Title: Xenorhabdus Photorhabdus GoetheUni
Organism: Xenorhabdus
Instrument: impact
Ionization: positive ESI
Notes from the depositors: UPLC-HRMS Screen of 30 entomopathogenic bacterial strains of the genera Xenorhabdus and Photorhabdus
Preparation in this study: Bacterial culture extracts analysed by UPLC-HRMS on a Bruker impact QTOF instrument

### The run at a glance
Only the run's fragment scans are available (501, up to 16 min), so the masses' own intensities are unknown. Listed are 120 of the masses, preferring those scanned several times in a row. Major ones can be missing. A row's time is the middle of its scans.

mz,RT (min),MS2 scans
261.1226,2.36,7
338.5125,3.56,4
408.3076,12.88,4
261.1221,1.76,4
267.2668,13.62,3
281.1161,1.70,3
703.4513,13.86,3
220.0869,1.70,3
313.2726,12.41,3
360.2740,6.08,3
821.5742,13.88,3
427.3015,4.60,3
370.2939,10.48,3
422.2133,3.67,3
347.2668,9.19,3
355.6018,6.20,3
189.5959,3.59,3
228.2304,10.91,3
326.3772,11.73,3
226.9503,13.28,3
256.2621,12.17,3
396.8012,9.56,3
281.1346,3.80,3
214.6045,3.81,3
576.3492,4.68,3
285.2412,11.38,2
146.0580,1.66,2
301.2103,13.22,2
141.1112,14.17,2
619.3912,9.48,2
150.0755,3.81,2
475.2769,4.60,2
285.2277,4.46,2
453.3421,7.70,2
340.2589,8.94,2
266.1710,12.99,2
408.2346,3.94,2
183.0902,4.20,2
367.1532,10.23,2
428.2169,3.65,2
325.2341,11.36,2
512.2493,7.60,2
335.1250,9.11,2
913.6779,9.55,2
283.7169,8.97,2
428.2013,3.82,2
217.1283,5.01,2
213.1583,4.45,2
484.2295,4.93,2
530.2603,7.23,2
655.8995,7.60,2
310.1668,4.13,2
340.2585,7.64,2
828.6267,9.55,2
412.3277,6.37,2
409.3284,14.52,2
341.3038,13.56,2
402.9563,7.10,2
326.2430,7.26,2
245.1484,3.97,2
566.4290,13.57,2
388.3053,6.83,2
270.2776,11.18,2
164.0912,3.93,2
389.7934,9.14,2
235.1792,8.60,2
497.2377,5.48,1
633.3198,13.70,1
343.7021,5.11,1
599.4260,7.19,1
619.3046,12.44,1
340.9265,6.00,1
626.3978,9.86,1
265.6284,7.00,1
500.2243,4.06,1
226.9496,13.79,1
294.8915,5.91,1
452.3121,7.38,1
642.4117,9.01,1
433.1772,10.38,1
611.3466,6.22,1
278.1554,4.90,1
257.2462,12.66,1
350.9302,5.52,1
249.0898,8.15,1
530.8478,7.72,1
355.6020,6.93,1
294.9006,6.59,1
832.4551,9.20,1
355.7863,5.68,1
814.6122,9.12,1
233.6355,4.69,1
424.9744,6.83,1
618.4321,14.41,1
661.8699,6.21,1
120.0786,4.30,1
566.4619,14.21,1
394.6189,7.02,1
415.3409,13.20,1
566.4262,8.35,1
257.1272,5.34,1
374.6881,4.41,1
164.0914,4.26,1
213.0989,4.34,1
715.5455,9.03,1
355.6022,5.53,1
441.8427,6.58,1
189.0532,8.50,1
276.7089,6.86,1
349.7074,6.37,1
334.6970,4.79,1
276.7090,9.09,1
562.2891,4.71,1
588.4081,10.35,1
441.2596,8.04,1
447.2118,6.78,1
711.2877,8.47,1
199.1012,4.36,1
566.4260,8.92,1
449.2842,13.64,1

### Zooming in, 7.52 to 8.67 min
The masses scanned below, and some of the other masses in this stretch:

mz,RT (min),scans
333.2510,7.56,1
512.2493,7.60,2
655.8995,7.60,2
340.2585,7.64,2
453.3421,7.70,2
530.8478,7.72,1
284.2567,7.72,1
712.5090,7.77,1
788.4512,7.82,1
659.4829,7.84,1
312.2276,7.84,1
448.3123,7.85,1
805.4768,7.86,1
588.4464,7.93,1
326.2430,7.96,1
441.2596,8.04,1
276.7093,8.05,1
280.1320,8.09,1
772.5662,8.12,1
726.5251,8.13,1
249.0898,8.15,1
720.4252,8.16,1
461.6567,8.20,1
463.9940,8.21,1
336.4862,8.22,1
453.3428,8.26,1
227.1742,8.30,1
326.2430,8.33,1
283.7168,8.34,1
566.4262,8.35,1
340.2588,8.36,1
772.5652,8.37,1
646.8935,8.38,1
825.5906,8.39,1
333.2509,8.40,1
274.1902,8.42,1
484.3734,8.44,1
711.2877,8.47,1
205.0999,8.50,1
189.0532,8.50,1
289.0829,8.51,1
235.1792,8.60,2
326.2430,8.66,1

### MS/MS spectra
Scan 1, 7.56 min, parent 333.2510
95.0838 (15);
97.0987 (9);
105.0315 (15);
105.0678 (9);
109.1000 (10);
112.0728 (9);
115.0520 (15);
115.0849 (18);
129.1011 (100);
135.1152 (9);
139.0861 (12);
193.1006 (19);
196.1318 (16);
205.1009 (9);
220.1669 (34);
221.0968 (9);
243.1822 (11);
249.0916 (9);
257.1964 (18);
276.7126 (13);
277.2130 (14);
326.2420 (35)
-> Low-mass fragments fit 115.0849 C5H11N2O+, 97.0987 C7H13+.

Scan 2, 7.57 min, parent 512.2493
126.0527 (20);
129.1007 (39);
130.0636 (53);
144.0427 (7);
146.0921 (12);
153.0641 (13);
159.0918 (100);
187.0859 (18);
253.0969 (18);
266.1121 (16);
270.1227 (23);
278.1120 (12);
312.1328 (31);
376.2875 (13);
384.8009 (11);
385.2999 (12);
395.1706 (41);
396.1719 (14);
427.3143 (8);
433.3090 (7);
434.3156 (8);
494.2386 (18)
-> Precursor loses H2O to 494.2386.

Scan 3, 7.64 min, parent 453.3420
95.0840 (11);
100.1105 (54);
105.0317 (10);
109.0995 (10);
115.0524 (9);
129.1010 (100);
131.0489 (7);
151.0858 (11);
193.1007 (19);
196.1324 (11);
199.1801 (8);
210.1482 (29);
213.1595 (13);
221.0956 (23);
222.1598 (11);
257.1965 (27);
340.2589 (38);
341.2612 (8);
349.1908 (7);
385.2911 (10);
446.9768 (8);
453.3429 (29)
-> Low-mass fragments fit 100.1105 C6H14N+. Formula candidates: C24H45N4O4+ 0.13.

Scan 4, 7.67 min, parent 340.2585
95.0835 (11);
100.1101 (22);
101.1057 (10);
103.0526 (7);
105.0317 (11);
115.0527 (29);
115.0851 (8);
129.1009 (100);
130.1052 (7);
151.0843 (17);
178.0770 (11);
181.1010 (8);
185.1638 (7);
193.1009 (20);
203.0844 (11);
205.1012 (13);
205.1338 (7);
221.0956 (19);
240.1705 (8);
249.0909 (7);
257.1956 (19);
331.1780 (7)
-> Low-mass fragments fit 115.0851 C5H11N2O+, 101.1057 C5H13N2+, 100.1101 C6H14N+. Formula candidates: C18H34N3O3+ 0.22.

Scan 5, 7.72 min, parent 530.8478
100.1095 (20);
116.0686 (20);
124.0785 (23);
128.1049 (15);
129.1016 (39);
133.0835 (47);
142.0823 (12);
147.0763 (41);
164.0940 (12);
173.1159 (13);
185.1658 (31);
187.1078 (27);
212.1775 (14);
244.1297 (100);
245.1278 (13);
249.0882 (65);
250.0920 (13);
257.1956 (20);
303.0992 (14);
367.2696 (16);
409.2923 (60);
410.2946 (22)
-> Low-mass fragments fit 116.0686 C5H10NO2+, 100.1095 C6H14N+.

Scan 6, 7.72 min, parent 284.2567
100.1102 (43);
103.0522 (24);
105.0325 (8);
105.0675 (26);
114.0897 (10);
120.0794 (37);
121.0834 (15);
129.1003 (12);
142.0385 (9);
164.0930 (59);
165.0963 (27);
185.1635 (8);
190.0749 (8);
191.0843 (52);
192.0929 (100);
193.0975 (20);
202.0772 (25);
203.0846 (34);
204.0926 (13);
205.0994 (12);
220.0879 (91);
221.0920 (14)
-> Ion formula C17H34NO2+; adduct and structure open. This scan alone may not settle the call. Some main peaks are unassigned, so the spectrum may be mixed.

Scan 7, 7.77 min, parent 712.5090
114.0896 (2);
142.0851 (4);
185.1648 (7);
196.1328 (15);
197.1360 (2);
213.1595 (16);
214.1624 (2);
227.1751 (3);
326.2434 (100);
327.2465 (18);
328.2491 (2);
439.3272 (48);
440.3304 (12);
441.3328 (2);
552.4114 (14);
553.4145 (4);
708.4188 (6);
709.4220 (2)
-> Tentatively Rhabdopeptide J, CNC(C(=O)NC(C(=O)N(C)C(C(=O)N(C)C(C(=O)N(C)C(C(=O)NCCc1c[nH]c2ccccc12)C(C)C)C(C)C)C(C)C)C(C)C)C(C)C or a related isomer (C39H65N7O5, [M+H]+). Estimated probability 0.51. Class: Carboxylic acids and derivatives.
Assigned peaks:
196.1328 = C11H18NO2+
185.1648 = C10H21N2O+
Chance of each structure for C39H65N7O5 [M+H]+:
Rhabdopeptide J, CNC(C(=O)NC(C(=O)N(C)C(C(=O)N(C)C(C(=O)N(C)C(C(=O)NCCc1c[nH]c2ccccc12)C(C)C)C(C)C)C(C)C)C(C)C)C(C)C (0.37)
CC(C)C(N)C(=O)N(C)C(C(=O)N(C)C(C(=O)N(C)C(C(=O)N(C)C(C(=O)NCCc1c[nH]c2ccccc12)C(C)C)C(C)C)C(C)C)C(C)C (in silico) (0.03)
not listed (0.60)

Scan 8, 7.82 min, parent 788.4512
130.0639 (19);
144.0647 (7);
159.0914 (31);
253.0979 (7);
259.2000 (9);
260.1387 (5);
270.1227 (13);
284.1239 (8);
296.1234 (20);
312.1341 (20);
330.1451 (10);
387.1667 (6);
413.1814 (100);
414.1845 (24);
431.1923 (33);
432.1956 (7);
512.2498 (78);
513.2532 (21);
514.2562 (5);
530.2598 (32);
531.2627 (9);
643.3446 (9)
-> Ion C39H62N7O10+, likely [M+H]+ of C39H61N7O10; structure open. Estimated probability 0.77.
Assigned peaks:
259.2000 = C13H27N2O3+
159.0914 = C10H11N2+
144.0647 = C6H10NO3+
130.0639 = C9H8N+

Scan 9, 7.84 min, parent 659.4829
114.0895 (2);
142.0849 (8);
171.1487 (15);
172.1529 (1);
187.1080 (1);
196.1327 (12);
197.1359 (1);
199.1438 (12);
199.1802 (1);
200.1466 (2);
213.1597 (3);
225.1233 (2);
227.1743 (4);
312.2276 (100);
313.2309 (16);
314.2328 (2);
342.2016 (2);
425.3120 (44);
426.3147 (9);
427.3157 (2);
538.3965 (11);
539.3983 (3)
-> Ion C36H63N6O5+, likely [M+H]+ of C36H62N6O5; structure open. Estimated probability 0.99. Class: Carboxylic acids and derivatives.
Assigned peaks:
199.1438 = C10H19N2O2+
196.1327 = C11H18NO2+
171.1487 = C9H19N2O+
142.0849 = C7H12NO2+
Chance of each structure for C36H62N6O5 [M+H]+:
CC(C)C(N)C(=O)NC(C(=O)N(C)C(C(=O)N(C)C(C(=O)N(C)C(C(=O)NCCc1ccccc1)C(C)C)C(C)C)C(C)C)C(C)C (in silico) (0.08)
Rhabdopeptide L, CNC(C(=O)NC(C(=O)NC(C(=O)N(C)C(C(=O)N(C)C(C(=O)NCCc1ccccc1)C(C)C)C(C)C)C(C)C)C(C)C)C(C)C (0.05)
not listed (0.87)

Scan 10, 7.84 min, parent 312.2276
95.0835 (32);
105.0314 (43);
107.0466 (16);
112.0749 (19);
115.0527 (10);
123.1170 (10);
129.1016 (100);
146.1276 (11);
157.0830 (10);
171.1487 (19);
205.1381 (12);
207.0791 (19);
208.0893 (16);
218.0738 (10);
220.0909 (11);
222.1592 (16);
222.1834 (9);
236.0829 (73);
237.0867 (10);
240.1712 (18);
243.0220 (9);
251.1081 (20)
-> Low-mass fragments fit 146.1276 C6H16N3O+, 123.1170 C9H15+.

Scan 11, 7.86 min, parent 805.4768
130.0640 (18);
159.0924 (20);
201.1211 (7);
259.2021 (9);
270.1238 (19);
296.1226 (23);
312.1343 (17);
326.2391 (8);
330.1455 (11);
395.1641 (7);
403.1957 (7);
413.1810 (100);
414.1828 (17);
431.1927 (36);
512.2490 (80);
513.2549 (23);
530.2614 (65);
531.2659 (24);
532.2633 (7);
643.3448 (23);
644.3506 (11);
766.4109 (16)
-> Elutes with scan 8, and together they fit one molecule, C39H61N7O10, as [M+H]+ there and [M+NH4]+ here. The ion is then C39H65N8O10+.
Assigned peaks:
130.0640 = C9H8N+

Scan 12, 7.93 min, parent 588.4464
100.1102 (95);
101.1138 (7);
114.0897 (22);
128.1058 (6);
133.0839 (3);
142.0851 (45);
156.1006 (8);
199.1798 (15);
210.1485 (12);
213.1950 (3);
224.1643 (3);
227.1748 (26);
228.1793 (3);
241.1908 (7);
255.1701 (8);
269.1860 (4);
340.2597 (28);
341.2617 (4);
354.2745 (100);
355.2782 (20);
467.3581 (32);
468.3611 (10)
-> Tentatively CNC(C(=O)N(C)C(CC(C)C)C(=O)N(C)C(C(=O)N(C)C(C(=O)NCCc1ccccc1)C(C)C)C(C)C)C(C)C or a related isomer (C33H57N5O4, [M+H]+). Estimated probability 0.51.
Assigned peaks:
210.1485 = C12H20NO2+
199.1798 = C11H23N2O+
156.1006 = C8H14NO2+
142.0851 = C7H12NO2+
128.1058 = C7H14NO+
114.0897 = C6H12NO+
100.1102 = C6H14N+

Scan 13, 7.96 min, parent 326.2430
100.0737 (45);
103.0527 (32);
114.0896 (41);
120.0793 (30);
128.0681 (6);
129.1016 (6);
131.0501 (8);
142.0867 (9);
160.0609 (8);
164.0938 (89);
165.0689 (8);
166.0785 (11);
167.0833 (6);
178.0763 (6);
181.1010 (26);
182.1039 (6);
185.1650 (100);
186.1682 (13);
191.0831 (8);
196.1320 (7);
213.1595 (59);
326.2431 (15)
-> Low-mass fragments fit 142.0867 C7H12NO2+. Formula candidates: C17H32N3O3+ 0.17.

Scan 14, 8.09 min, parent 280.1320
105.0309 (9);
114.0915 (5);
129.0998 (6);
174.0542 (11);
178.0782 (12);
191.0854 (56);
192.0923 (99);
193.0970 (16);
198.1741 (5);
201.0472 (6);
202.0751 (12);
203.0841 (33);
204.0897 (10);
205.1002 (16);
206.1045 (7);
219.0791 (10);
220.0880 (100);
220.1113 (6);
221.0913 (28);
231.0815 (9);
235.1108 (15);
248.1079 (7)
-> Likely calcium adduct ion: CaC12H25O3Na+. Estimated probability 0.56.

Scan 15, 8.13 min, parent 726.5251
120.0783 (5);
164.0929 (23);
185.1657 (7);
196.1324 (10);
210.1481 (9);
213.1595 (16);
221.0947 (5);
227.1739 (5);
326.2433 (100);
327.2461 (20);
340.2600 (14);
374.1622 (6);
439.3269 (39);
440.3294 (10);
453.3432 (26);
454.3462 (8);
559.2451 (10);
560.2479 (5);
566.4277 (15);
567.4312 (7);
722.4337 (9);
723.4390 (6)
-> Ion C40H68N7O5+, likely [M+H]+ of C40H67N7O5; structure open. Estimated probability 0.71.
Assigned peaks:
374.1622 = C26H20N3+
227.1739 = C12H23N2O2+
210.1481 = C12H20NO2+
196.1324 = C11H18NO2+
120.0783 = C8H10N+

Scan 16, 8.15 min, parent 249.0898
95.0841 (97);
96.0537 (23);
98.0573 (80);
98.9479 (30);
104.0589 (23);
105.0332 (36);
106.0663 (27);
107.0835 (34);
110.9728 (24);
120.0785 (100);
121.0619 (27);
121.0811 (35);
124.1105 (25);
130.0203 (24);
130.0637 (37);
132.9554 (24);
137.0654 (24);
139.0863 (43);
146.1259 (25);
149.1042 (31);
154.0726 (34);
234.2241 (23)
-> Formula candidates: C9H17N2O4S+ 0.54. If right, neutral C9H16N2O4S, [M+H]+. Under C9H17N2O4S+: peaks explained: 149.1042 C9H13N2+, 139.0863 C7H11N2O+, 130.0637 C9H8N+, 124.1105 C8H14N+, 121.0619 C8H9O+, 120.0785 C8H10N+, 110.9728 CH3O4S+, 107.0835 C8H11+, 106.0663 C4H12NS+, 105.0332 C7H5O+, 98.0573 C5H8NO+, 95.0841 C7H11+.

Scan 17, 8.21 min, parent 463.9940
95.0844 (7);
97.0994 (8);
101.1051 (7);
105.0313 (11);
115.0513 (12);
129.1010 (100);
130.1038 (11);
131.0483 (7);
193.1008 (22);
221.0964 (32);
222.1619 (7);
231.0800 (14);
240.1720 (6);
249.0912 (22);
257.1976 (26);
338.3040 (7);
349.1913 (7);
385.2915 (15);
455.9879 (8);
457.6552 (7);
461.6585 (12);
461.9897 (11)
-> Low-mass fragments fit 101.1051 C5H13N2+, 97.0994 C7H13+.

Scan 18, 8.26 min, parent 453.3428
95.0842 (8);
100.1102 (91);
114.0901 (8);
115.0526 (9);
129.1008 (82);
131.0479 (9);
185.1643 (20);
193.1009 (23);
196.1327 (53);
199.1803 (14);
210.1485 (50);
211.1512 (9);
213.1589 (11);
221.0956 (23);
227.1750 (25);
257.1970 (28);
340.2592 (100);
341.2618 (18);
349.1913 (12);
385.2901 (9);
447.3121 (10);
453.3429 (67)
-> Tentative composition C24H45N4O4+. This spectrum alone may not be enough to confirm it. Estimated probability 0.59.
Assigned peaks:
453.3429 = C24H45N4O4+ precursor
385.2901 = C23H37N4O+
257.1970 = C12H25N4O2+
221.0956 = C16H13O+
213.1589 = C11H21N2O2+
210.1485 = C12H20NO2+
199.1803 = C11H23N2O+
196.1327 = C11H18NO2+
193.1009 = C15H13+
185.1643 = C10H21N2O+
131.0479 = C9H7O+
115.0526 = C9H7+
114.0901 = C6H12NO+
100.1102 = C6H14N+
95.0842 = C7H11+
Chance of each structure for C24H44N4O4 [M+H]+:
O=C1CCCCC(=O)NCCCCCCNC(=O)CCCCC(=O)NCCCCCCN1 (0.20)
not listed (0.80)

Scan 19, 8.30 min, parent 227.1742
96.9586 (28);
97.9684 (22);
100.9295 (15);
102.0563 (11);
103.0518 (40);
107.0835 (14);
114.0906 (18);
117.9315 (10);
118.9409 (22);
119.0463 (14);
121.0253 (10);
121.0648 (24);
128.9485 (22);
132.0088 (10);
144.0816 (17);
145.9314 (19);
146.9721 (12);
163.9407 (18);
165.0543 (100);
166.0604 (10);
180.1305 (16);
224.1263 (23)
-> Tentative composition C12H23N2O2+. This spectrum alone may not be enough to confirm it. Some main peaks are unassigned, so the spectrum may be mixed.

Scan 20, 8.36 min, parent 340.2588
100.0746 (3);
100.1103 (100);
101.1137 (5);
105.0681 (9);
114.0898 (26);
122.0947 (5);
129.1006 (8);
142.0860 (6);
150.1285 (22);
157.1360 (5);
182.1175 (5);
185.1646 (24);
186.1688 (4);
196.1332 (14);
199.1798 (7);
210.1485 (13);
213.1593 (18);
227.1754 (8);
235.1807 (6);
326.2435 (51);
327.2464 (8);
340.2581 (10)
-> Low-mass fragments fit 100.1103 C6H14N+. Formula candidates: C18H34N3O3+ 0.19.

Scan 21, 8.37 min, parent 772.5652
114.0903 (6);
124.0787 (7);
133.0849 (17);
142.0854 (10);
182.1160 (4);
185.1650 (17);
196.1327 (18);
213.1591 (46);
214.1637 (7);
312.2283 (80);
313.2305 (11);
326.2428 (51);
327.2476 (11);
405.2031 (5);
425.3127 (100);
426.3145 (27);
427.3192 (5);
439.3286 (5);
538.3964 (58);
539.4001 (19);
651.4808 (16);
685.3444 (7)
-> Tentatively CNC(C(=O)NC(C(=O)N(C)C(C(=O)NC(C(=O)N(C)C(C(=O)N(C)C(C(=O)NCCc1ccccc1)C(C)C)C(C)C)C(C)C)C(C)C)C(C)C)C(C)C or a related isomer (C42H73N7O6, [M+H]+). Estimated probability 0.51. Class: Carboxylic acids and derivatives.
Assigned peaks:
213.1591 = C11H21N2O2+
196.1327 = C11H18NO2+
185.1650 = C10H21N2O+
142.0854 = C7H12NO2+
114.0903 = C6H12NO+
Chance of each structure for C42H73N7O6 [M+H]+:
CNC(C(=O)NC(C(=O)N(C)C(C(=O)NC(C(=O)N(C)C(C(=O)N(C)C(C(=O)NCCc1ccccc1)C(C)C)C(C)C)C(C)C)C(C)C)C(C)C)C(C)C (0.15)
CC(C)C(N)C(=O)N(C)C(C(=O)NC(C(=O)N(C)C(C(=O)N(C)C(C(=O)N(C)C(C(=O)NCCc1ccccc1)C(C)C)C(C)C)C(C)C)C(C)C)C(C)C (in silico) (0.05)
not listed (0.80)

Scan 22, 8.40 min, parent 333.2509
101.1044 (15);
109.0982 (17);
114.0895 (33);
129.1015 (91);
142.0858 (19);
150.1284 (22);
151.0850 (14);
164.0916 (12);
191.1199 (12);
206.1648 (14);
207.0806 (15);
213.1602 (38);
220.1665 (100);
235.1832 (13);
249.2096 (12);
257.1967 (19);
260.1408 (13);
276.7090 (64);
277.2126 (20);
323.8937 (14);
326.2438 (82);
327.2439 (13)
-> No confident match or formula.

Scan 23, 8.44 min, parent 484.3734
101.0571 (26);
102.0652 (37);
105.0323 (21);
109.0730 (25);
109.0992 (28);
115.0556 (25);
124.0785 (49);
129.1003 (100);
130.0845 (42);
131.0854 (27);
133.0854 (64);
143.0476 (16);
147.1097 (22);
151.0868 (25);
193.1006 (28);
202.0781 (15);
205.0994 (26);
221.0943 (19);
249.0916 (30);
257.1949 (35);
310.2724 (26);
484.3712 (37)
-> Low-mass fragments fit 147.1097 C6H15N2O2+.

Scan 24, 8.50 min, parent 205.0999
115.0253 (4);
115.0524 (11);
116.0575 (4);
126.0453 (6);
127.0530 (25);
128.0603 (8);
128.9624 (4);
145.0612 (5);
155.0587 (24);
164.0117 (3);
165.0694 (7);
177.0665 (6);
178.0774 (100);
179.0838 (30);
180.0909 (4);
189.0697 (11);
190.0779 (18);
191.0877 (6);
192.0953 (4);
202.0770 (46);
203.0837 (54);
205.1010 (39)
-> Tentative composition C16H13+. Estimated probability 0.67.
Assigned peaks:
205.1010 = C16H13+ precursor
189.0697 = C15H9+ (CH4 lost)
179.0838 = C14H11+ (C2H2 lost)
177.0665 = C14H9+ (C2H4 lost)
165.0694 = C13H9+ (C3H4 lost)
127.0530 = C10H7+ (C6H6 lost)
115.0524 = C9H7+ (C7H6 lost)

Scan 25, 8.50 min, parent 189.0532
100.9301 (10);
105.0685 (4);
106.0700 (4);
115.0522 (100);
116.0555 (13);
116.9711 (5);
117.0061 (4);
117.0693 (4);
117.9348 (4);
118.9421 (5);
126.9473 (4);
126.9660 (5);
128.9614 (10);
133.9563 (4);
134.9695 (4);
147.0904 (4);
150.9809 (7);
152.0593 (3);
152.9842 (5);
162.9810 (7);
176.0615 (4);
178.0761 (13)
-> Tentative composition C11H9O3+. Estimated probability 0.68.
Assigned peaks:
117.0693 = C9H9+ (C2O3 lost)
115.0522 = C9H7+ (C2H2O3 lost)

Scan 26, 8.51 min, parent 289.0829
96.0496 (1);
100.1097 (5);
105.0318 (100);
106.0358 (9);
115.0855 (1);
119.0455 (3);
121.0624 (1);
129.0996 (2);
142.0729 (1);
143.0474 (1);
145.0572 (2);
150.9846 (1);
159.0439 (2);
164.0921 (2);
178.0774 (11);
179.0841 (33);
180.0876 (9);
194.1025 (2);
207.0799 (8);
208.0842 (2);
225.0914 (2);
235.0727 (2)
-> Ion C17H14NaO3+, likely [M+Na]+ of C17H14O3; structure open. This ion alone may not settle the call. Estimated probability 0.80.
Assigned peaks:
207.0799 = C15H11O+ (C2H3NaO2 lost)
179.0841 = C14H11+

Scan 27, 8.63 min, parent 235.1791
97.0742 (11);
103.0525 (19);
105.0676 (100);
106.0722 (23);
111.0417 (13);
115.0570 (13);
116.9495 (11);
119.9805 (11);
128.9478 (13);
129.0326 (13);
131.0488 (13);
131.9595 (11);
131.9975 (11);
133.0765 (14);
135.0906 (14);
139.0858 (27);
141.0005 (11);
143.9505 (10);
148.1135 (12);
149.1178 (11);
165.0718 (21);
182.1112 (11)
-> Formula candidates: C14H23N2O+ 0.35.

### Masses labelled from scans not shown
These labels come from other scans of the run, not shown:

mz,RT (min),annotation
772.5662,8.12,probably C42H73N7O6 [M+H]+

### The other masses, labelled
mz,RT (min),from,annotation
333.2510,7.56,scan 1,unassigned
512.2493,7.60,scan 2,unassigned
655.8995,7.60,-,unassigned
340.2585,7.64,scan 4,unassigned
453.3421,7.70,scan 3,unassigned
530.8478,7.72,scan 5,unassigned
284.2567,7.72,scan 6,probably C17H34NO2+ (the spectrum may be mixed)
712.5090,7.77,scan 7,"tentatively Rhabdopeptide J or an isomer, C39H65N7O5 [M+H]+"
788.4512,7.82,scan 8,probably C39H61N7O10 [M+H]+
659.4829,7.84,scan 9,probably C36H62N6O5 [M+H]+
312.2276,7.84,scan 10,unassigned
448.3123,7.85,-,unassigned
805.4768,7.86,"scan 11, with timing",probably [M+NH4]+ of the molecule that gives 788.4512 (C39H61N7O10)
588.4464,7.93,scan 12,"tentatively CNC(C(=O)N(C)C(CC(C)C)C(=O)N(C)C(C(=O)N(C)C(C(=O)NCCc1ccccc1)C(C)C)C(C)C)C(C)C or an isomer, C33H57N5O4 [M+H]+"
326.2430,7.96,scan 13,unassigned
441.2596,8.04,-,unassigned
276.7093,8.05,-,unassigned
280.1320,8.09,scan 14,probably a calcium adduct ion
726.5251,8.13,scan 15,probably C40H67N7O5 [M+H]+
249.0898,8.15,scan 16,unassigned
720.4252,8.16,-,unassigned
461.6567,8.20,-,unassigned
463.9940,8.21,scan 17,unassigned
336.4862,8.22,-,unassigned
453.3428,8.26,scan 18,tentatively C24H45N4O4+
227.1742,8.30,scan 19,tentatively C12H23N2O2+ (the spectrum may be mixed)
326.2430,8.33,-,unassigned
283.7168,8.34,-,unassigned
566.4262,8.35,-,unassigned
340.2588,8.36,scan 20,unassigned
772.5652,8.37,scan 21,"tentatively CNC(C(=O)NC(C(=O)N(C)C(C(=O)NC(C(=O)N(C)C(C(=O)N(C)C(C(=O)NCCc1ccccc1)C(C)C)C(C)C)C(C)C)C(C)C)C(C)C)C(C)C or an isomer, C42H73N7O6 [M+H]+"
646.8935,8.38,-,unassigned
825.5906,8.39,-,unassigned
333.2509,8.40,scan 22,unassigned
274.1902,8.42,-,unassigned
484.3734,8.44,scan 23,unassigned
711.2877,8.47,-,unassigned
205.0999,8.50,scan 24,tentatively C16H13+
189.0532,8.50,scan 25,tentatively C11H9O3+
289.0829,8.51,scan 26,probably C17H14O3 [M+Na]+
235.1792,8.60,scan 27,unassigned
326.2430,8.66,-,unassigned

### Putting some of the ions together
- At 7.82 min, 2 masses probably come from one molecule, C39H61N7O10: 788.4512 [M+H]+ and 805.4768 [M+NH4]+.